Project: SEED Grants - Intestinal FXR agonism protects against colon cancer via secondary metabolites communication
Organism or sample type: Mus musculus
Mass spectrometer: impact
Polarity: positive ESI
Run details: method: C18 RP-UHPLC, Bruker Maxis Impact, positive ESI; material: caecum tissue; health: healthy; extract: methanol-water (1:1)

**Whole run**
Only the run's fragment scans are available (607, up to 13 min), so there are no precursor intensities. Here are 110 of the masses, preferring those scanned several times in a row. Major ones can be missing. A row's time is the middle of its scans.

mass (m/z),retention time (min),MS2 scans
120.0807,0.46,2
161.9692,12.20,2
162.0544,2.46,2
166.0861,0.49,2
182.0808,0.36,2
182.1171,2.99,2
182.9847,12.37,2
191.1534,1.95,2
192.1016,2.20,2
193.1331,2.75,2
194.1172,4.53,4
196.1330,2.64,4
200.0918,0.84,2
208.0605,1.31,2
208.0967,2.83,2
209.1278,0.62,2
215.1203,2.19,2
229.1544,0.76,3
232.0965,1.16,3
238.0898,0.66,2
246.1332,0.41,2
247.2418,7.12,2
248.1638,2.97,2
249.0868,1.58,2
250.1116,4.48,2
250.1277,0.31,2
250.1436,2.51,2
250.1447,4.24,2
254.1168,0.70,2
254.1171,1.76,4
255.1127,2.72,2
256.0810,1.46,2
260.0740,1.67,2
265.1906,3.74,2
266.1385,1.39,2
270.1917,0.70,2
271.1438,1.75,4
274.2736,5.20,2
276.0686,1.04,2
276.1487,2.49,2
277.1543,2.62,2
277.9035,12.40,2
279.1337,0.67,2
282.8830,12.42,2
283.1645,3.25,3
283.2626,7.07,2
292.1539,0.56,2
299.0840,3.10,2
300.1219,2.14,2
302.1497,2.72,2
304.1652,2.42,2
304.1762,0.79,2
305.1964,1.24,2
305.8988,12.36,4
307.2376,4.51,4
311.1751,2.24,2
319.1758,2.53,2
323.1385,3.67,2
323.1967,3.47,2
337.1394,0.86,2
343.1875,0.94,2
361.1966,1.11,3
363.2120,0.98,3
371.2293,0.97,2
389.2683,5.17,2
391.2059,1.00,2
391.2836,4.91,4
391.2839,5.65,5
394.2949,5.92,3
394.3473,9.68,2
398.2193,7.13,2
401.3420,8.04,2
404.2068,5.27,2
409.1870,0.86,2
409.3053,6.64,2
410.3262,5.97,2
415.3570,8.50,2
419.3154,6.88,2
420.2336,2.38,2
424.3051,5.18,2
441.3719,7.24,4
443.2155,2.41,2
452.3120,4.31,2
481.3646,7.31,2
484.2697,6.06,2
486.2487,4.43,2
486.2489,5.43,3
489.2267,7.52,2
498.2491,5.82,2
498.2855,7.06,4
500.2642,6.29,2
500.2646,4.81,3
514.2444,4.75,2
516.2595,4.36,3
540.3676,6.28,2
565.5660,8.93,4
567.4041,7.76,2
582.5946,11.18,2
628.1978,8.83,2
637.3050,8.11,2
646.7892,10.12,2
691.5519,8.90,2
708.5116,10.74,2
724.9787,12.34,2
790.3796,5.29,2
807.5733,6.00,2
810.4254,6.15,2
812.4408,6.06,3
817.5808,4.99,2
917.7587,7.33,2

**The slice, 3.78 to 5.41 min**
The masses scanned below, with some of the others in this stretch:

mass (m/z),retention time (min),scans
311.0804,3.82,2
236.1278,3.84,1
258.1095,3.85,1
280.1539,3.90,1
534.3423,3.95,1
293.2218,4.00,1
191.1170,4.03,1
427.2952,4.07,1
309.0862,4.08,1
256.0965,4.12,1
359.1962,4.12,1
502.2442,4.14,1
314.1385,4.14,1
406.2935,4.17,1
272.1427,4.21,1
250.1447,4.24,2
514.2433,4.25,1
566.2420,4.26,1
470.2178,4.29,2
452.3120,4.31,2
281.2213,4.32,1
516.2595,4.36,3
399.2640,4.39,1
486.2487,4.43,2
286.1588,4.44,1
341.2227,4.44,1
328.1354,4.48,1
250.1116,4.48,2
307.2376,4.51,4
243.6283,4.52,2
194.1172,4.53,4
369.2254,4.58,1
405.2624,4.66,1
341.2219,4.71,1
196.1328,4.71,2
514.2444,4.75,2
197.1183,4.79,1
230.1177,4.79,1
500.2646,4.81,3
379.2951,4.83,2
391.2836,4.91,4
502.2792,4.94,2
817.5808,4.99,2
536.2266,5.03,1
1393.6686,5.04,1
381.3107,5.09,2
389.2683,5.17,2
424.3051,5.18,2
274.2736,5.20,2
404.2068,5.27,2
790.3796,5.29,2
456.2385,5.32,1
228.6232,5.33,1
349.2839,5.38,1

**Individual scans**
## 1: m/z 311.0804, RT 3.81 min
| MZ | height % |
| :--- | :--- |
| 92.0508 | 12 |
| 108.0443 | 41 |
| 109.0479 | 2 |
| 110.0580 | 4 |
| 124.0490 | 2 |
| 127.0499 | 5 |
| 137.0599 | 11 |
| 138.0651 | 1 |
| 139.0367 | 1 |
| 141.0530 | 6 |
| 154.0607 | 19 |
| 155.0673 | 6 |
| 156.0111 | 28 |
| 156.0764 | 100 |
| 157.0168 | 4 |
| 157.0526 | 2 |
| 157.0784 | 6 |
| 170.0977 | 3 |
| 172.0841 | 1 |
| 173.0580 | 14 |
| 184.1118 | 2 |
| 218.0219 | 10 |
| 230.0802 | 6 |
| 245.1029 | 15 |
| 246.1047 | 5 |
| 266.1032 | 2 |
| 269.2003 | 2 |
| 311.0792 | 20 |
[M+H]+ of C12H14N4O4S, probably Sulfadimethoxine, COc1cc(NS(=O)(=O)c2ccc(N)cc2)nc(OC)n1. Estimated probability 0.77. Likely class: Benzene and substituted derivatives.
Peak formulas, by exact mass: m/z 108.0443 C6H6NO+; m/z 127.0499 C5H7N2O2+; m/z 137.0599 C8H9O2+; m/z 154.0607 C6H8N3O2+ from *Nc1cc(OC)nc(OC)n1; m/z 156.0111 C6H6NO2S+ from *S(=O)(=O)c1ccc(N)cc1; m/z 156.0764 C6H10N3O2+ from *Nc1cc(OC)nc(OC)n1; m/z 173.0580 C9H7N3O+•; m/z 218.0219 C6H8N3O4S+ from *S(=O)(=O)Nc1cc(OC)nc(OC)n1; m/z 245.1029 C12H13N4O2+ (H2O2S lost); m/z 311.0792 C12H15N4O4S+ precursor
Chance of each structure for C12H14N4O4S [M+H]+: 77% Sulfadimethoxine, COc1cc(NS(=O)(=O)c2ccc(N)cc2)nc(OC)n1; 9% sulphamoprine, COc1cc(OC)nc(NS(=O)(=O)c2ccc(N)cc2)n1; 5% Sulfadoxine, COc1ncnc(NS(=O)(=O)c2ccc(N)cc2)c1OC; 9% none of these

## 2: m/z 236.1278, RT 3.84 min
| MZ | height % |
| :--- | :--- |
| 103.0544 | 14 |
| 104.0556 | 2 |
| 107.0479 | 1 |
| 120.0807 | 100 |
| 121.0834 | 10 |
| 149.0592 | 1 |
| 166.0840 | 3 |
Phe-C4:0, C13H17NO3, [M+H]+, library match (level 2). SMILES CCCC(=O)NC(Cc1ccccc1)C(=O)O.
Peak formulas, by exact mass: m/z 103.0544 C8H7+; m/z 120.0807 C8H10N+ phenylalanine immonium; m/z 149.0592 C9H9O2+ from *C(Cc1ccccc1)C(=O)O

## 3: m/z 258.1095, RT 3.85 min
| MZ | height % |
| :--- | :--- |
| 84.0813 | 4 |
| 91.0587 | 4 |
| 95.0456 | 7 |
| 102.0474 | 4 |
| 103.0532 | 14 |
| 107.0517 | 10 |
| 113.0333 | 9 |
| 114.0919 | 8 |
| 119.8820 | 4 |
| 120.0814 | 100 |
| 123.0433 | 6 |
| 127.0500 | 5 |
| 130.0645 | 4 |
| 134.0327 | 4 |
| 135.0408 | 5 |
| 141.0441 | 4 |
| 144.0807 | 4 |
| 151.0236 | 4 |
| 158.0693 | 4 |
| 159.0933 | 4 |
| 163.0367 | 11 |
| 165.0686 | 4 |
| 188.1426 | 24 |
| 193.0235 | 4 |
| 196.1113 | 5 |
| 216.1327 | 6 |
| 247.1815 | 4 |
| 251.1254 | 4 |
Appears at about the same time as scan 2, and together they fit one molecule, C13H17NO3, as [M+H]+ there and [M+Na]+ here. The ion is then C13H17NNaO3+.
Peak formulas, by exact mass: m/z 84.0813 C5H10N+; m/z 103.0532 C8H7+; m/z 114.0919 C6H12NO+; m/z 120.0814 C8H10N+; m/z 123.0433 C7H7O2+; m/z 130.0645 C9H8N+; m/z 135.0408 C6H8NaO2+; m/z 144.0807 C10H10N+; m/z 163.0367 C7H8NaO3+ (C6H9N lost)
Chance of each structure for C13H17NO3 [M+Na]+: 22% Phe-C4:0, CCCC(=O)NC(Cc1ccccc1)C(=O)O; 78% none of these

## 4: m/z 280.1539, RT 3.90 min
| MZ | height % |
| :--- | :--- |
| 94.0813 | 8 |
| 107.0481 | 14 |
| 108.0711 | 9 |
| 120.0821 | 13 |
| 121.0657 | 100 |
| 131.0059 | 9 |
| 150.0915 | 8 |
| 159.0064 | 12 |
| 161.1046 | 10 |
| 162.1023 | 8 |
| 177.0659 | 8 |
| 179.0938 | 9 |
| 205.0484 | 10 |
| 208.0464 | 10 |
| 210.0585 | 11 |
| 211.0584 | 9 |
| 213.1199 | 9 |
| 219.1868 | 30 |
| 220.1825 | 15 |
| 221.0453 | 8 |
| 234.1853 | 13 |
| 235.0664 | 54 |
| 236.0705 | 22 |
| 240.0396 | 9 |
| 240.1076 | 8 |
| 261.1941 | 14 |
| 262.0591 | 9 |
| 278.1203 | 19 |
Ion formula probably C15H22NO4+. Some main peaks are unassigned, so the spectrum may be mixed.

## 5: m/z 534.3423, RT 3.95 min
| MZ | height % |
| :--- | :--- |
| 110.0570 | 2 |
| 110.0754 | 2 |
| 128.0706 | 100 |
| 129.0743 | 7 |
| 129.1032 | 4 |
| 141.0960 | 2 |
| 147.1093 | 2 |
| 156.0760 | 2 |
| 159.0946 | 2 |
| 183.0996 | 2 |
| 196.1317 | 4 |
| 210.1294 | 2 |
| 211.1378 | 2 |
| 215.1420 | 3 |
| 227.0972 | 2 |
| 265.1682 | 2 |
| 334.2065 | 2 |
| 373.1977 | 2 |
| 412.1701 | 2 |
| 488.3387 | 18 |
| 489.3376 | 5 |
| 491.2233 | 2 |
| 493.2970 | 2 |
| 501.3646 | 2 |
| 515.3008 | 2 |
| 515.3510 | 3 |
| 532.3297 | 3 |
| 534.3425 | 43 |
Neutral losses: CH2O2 to 488.3387. Small ions: 128.0706 C6H10NO2+. Formula: undetermined. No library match.

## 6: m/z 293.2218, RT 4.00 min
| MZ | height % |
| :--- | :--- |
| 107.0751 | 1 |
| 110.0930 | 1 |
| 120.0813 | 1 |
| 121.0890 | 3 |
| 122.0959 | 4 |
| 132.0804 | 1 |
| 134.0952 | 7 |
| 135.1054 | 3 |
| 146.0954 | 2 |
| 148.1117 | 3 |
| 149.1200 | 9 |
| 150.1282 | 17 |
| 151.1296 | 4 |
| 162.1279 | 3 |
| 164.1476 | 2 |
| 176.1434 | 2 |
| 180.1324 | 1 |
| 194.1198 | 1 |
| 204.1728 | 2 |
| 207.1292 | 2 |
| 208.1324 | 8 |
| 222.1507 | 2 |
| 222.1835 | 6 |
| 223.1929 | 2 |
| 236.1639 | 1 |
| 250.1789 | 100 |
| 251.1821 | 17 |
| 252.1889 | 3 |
Ion C17H29N2O2+, likely [M+H]+ of C17H28N2O2; structure open.

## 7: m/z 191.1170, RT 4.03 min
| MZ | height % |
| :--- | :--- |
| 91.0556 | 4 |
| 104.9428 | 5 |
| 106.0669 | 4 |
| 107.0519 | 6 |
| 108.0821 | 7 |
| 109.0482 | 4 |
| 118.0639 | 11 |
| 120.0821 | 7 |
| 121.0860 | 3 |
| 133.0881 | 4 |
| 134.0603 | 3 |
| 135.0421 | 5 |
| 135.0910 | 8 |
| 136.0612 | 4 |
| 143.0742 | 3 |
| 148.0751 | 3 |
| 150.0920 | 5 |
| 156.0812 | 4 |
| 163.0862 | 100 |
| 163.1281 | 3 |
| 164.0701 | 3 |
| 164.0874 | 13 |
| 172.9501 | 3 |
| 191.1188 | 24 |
Ion formula probably C11H15N2O+. This spectrum alone may not be enough to confirm it. Estimated probability 0.76.
Peak formulas, by exact mass: m/z 135.0910 C8H11N2+ (C3H4O lost); m/z 150.0920 C9H12NO+ (C2H3N lost); m/z 163.0862 C9H11N2O+ (C2H4 lost); m/z 191.1188 C11H15N2O+ precursor

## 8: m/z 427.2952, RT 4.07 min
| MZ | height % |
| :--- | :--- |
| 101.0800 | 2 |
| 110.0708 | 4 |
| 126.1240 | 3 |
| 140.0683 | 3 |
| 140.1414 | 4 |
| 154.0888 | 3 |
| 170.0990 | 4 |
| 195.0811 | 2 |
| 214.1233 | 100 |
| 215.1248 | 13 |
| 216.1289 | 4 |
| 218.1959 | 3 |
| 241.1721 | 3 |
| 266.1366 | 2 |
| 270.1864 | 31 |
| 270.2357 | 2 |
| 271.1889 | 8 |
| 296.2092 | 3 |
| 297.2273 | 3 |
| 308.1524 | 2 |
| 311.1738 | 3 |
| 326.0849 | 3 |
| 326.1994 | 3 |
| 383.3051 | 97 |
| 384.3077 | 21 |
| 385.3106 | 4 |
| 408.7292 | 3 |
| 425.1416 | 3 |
Ion formula probably C26H39N2O3+. Estimated probability 0.63.
Peak formulas, by exact mass: m/z 214.1233 C14H16NO+; m/z 383.3051 C25H39N2O+ (CO2 lost)

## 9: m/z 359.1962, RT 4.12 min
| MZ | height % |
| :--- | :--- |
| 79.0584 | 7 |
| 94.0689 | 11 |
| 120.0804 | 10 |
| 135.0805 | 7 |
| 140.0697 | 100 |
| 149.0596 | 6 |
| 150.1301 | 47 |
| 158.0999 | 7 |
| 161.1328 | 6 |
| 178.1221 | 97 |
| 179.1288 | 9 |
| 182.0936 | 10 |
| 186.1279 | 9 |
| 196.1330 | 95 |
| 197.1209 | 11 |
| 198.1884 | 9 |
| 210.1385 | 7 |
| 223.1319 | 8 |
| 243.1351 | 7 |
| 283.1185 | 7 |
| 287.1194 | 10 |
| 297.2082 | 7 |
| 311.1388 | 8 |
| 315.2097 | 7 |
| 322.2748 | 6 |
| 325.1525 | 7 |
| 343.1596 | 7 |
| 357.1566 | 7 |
Ion C20H27N2O4+, likely [M+H]+ of C20H26N2O4; structure open. Estimated probability 0.78.
Peak formulas, by exact mass: m/z 120.0804 C8H10N+; m/z 135.0805 C9H11O+; m/z 140.0697 C7H10NO2+; m/z 149.0596 C9H9O2+; m/z 161.1328 C12H17+; m/z 178.1221 C11H16NO+; m/z 182.0936 C10H14O3+•; m/z 186.1279 C13H16N+; m/z 196.1330 C11H18NO2+; m/z 223.1319 C13H19O3+; m/z 311.1388 C18H19N2O3+

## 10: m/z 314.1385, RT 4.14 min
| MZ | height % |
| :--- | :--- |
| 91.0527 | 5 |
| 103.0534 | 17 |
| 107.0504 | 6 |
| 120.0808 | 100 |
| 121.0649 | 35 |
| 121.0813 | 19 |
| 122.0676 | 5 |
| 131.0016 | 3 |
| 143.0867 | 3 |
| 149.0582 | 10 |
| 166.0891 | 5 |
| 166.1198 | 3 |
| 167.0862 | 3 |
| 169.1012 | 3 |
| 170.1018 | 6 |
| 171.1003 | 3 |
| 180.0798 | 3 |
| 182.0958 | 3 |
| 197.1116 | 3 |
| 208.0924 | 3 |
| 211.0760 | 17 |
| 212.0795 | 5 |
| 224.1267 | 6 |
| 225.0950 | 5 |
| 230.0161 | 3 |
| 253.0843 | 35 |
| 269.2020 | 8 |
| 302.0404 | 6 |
Ion C18H20NO4+, likely [M+H]+ of C18H19NO4; structure open. Estimated probability 0.86.
Peak formulas, by exact mass: m/z 103.0534 C8H7+; m/z 120.0808 C8H10N+; m/z 121.0649 C8H9O+; m/z 211.0760 C14H11O2+

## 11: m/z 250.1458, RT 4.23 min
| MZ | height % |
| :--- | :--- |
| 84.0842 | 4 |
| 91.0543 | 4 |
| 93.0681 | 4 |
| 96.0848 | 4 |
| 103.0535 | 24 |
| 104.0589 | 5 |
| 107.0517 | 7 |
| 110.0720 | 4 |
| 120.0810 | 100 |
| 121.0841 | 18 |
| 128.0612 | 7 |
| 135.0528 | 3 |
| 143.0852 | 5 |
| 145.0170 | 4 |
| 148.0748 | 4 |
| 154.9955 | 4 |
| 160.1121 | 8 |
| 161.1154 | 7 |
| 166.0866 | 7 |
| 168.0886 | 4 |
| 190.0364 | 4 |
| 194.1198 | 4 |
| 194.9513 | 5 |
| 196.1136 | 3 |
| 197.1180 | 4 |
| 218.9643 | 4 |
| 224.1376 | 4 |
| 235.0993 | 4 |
Small ions: 166.0866 C9H12NO2+, 120.0810 C8H10N+. Formula: undetermined. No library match.

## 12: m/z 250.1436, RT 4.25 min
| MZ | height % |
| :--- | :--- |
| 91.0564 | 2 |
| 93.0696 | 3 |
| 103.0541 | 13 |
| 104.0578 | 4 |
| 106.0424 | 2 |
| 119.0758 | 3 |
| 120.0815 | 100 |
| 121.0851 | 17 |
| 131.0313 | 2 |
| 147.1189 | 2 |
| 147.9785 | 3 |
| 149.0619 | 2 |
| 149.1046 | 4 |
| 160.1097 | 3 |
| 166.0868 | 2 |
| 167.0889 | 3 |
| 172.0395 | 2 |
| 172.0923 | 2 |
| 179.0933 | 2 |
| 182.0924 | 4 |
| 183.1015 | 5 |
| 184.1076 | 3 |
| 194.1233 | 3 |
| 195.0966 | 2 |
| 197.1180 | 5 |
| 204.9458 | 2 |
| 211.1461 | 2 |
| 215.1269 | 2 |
Composition C14H20NO3+; not identified further. A better scan would help confirm this. Estimated probability 0.93.
Peak formulas, by exact mass: m/z 103.0541 C8H7+; m/z 120.0815 C8H10N+; m/z 183.1015 C10H15O3+ (C4H5N lost); m/z 197.1180 C11H17O3+ (C3H3N lost)

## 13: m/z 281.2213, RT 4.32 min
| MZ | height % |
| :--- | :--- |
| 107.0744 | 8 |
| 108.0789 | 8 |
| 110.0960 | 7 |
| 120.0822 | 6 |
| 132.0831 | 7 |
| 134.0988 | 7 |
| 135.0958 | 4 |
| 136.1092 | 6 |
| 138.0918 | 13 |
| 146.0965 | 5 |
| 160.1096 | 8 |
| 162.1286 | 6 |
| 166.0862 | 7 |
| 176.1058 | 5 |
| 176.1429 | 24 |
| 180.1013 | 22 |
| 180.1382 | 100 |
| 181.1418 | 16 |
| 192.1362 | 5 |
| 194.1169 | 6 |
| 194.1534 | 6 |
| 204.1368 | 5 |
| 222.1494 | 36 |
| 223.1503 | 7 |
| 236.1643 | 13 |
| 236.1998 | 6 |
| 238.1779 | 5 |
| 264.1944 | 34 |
Neutral losses: NH3 to 264.1944, C2H7N to 236.1643, C3H9N to 222.1494. Small ions: 138.0918 C8H12NO+, 110.0960 C7H12N+. Formula: undetermined. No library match.

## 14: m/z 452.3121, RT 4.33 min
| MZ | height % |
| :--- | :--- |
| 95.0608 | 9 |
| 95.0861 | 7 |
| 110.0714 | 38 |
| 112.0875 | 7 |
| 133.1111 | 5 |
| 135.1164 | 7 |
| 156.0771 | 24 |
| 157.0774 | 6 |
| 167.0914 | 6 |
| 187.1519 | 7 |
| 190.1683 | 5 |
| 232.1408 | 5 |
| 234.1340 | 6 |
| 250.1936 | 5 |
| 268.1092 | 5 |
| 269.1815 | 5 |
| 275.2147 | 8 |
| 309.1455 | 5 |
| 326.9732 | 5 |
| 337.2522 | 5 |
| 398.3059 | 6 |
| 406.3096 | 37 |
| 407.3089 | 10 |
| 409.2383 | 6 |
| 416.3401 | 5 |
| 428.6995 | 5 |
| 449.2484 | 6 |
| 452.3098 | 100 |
Composition C24H42N3O5+; not identified further. A better scan would help confirm this.

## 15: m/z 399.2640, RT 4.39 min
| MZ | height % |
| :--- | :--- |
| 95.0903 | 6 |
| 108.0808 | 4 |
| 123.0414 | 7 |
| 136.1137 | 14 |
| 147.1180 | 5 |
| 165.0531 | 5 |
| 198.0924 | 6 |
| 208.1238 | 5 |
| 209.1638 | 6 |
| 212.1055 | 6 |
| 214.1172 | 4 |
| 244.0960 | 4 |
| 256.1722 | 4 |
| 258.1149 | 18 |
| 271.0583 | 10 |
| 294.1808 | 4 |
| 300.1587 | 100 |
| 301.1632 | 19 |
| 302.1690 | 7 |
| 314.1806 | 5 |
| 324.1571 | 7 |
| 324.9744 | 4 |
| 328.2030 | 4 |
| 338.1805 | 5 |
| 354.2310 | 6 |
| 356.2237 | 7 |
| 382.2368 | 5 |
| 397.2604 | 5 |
Ion C24H35N2O3+, likely [M+H]+ of C24H34N2O3; structure open. Estimated probability 0.76.
Peak formulas, by exact mass: m/z 209.1638 C12H21N2O+; m/z 244.0960 C14H14NO3+; m/z 300.1587 C18H22NO3+ (C6H13N lost); m/z 382.2368 C24H32NO3+ (NH3 lost)

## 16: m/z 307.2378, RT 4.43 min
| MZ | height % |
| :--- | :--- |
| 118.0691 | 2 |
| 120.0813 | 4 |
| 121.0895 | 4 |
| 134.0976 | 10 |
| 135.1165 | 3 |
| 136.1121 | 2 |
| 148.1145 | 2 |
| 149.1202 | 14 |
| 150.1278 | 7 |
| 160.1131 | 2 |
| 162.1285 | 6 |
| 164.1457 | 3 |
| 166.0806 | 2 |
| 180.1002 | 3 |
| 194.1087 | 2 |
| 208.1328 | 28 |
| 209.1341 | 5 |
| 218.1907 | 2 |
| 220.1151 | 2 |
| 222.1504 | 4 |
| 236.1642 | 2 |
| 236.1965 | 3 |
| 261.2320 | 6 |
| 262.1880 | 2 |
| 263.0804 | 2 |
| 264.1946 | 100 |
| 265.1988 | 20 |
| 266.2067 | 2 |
Ion formula probably C18H31N2O2+. A better scan would help confirm this.

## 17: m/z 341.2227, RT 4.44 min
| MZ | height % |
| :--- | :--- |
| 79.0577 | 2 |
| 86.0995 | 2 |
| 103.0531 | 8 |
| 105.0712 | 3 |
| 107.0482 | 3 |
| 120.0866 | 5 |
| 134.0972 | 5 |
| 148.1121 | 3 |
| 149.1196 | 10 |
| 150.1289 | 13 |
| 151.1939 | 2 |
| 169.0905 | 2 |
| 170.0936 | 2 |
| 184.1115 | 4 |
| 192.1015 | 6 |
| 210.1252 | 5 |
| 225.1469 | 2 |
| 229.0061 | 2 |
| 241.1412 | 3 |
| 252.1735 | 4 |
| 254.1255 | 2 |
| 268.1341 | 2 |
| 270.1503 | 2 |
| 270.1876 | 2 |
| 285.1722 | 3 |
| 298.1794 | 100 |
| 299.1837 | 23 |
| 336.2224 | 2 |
Tentative formulas, best first: C21H29N2O2+, score 0.17. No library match.

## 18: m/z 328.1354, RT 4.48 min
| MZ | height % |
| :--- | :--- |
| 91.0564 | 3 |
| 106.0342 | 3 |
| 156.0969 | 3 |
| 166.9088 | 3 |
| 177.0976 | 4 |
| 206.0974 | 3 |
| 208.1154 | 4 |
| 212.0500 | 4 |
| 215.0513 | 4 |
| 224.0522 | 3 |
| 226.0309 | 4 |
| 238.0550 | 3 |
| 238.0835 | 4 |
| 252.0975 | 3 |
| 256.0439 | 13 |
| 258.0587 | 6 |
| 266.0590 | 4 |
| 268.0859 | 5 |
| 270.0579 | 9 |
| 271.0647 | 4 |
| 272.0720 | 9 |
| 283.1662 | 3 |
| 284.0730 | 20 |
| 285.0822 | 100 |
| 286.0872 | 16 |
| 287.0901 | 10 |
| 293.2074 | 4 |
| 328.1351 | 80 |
Tentative formulas, best first: C19H22NO2S+, score 0.45. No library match.

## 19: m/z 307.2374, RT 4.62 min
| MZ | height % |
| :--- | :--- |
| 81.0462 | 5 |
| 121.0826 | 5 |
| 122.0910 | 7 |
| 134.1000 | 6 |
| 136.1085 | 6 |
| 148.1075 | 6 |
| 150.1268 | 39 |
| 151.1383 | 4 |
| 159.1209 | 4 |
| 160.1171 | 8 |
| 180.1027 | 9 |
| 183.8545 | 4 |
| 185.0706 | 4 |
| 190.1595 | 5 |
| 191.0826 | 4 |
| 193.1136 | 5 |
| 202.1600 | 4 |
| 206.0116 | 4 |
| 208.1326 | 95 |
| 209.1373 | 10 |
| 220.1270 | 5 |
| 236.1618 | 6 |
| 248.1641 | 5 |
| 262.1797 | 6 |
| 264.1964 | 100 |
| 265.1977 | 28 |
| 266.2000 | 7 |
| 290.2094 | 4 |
Ion C18H31N2O2+, likely [M+H]+ of C18H30N2O2; structure open. Estimated probability 0.82.
Peak formulas, by exact mass: m/z 150.1268 C10H16N+; m/z 180.1027 C10H14NO2+; m/z 190.1595 C13H20N+; m/z 208.1326 C12H18NO2+ (C6H13N lost); m/z 248.1641 C15H22NO2+ (C3H9N lost); m/z 262.1797 C16H24NO2+ (C2H7N lost); m/z 264.1964 C16H26NO2+ (C2H5N lost)

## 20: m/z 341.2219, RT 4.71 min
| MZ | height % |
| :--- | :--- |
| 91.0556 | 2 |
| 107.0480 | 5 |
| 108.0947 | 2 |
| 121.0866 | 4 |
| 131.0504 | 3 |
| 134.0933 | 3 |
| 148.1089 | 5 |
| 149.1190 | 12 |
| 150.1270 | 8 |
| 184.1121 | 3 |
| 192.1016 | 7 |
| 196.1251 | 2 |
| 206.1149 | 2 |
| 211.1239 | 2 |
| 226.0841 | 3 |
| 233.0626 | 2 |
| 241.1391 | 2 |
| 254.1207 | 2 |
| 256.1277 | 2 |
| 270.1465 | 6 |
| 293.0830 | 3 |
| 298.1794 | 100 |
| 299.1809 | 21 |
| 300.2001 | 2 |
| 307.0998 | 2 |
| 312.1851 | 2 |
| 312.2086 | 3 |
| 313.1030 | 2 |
Ion formula probably C21H29N2O2+. Estimated probability 0.80.
Peak formulas, by exact mass: m/z 149.1190 C10H15N+•; m/z 150.1270 C10H16N+; m/z 192.1016 C11H14NO2+; m/z 298.1794 C19H24NO2+ (C2H5N lost)
Chance of each structure for C21H28N2O2 [M+H]+: 10% Ibogaline, CCC1CC2CC3c4[nH]c5cc(OC)c(OC)cc5c4CCN(C2)C13; 90% none of these

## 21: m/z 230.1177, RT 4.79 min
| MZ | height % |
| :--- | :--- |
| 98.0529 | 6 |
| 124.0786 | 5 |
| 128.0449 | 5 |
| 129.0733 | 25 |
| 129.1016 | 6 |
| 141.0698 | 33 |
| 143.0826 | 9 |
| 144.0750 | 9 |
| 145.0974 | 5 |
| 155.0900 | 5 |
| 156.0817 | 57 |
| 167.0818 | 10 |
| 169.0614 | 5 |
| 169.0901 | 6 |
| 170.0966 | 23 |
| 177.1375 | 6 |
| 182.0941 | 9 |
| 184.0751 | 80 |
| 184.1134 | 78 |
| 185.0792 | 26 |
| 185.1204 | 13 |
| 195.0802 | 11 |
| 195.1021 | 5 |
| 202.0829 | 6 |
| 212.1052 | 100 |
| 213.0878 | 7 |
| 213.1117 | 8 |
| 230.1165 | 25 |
Neutral losses: H2O + NH3 to 195.0802, CH2O2 to 184.1134, C2H6O to 184.0751, C2H4O2 to 170.0966. Small ions: 170.0966 C12H12N+, 141.0698 C11H9+. Formula: undetermined. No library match.

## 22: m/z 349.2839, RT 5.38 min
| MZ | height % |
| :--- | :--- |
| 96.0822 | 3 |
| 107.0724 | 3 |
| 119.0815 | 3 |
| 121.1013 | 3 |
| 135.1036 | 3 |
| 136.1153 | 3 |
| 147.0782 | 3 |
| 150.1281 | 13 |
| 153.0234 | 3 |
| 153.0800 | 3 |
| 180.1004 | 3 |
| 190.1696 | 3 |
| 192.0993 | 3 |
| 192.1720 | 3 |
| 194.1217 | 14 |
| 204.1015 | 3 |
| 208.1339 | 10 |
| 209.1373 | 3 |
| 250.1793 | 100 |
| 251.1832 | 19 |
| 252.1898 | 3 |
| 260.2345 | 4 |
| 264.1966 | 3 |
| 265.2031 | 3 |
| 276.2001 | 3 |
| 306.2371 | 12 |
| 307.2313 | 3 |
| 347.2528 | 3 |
Ion formula probably C21H37N2O2+. Estimated probability 0.65.
Peak formulas, by exact mass: m/z 150.1281 C10H16N+; m/z 208.1339 C12H18NO2+; m/z 250.1793 C15H24NO2+ (C6H13N lost)
Chance of each structure for C21H36N2O2 [M+H]+: 15% CC1CCCN(C(=O)CC2(CC(=O)N3CCCC(C)C3)CCCC2)C1; 85% none of these

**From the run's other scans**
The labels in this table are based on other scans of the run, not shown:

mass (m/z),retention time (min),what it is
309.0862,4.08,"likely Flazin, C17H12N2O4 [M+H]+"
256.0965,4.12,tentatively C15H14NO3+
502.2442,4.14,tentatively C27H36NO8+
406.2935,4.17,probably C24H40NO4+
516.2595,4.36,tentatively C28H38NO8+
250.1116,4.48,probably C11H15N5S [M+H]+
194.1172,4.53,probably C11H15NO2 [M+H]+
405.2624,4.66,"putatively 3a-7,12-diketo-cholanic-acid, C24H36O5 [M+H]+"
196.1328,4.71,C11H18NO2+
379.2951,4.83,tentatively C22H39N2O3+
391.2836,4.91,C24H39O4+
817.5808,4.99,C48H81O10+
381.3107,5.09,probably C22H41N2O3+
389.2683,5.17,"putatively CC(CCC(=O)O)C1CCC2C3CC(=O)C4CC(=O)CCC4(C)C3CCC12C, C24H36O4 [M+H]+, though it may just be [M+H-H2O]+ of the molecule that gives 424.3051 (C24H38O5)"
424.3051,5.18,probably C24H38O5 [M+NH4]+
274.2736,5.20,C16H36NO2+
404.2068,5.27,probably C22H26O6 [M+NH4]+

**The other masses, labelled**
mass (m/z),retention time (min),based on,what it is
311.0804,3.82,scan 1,"likely Sulfadimethoxine, C12H14N4O4S [M+H]+, often an added standard"
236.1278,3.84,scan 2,"putatively Phe-C4:0, C13H17NO3 [M+H]+"
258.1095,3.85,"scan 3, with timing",probably [M+Na]+ of the molecule that gives 236.1278 (putatively Phe-C4:0)
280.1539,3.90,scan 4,tentatively C15H22NO4+ (the spectrum may be mixed)
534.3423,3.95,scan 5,unknown
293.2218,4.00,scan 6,probably C17H28N2O2 [M+H]+
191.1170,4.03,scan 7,tentatively C11H15N2O+
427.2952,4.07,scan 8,tentatively C26H39N2O3+
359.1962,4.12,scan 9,probably C20H26N2O4 [M+H]+
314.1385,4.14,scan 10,probably C18H19NO4 [M+H]+
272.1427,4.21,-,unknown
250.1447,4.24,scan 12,probably C14H20NO3+
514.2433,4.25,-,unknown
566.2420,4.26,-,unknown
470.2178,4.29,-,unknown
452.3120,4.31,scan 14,probably C24H42N3O5+
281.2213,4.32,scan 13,unknown
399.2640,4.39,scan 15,probably C24H34N2O3 [M+H]+
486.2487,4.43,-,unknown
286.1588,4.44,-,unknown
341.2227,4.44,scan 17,unknown
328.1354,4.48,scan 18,unknown
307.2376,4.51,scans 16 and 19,probably C18H30N2O2 [M+H]+
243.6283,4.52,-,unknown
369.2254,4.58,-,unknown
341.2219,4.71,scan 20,tentatively C21H29N2O2+
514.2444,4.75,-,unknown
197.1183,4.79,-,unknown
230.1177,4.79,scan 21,unknown
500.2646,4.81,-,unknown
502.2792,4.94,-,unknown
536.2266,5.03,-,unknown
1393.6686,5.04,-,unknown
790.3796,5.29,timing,probably [2M+NH4]+ of the molecule that gives 404.2068 (C22H26O6)
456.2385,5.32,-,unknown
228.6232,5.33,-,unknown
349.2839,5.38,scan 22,tentatively C21H37N2O2+

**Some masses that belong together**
- At 3.84 min, 2 masses probably come from one molecule, putatively Phe-C4:0 (C13H17NO3): 236.1278 [M+H]+ and 258.1095 [M+Na]+.
- At 5.27 min, 2 masses probably come from one molecule, C22H26O6: 404.2068 [M+NH4]+ and 790.3796 [2M+NH4]+.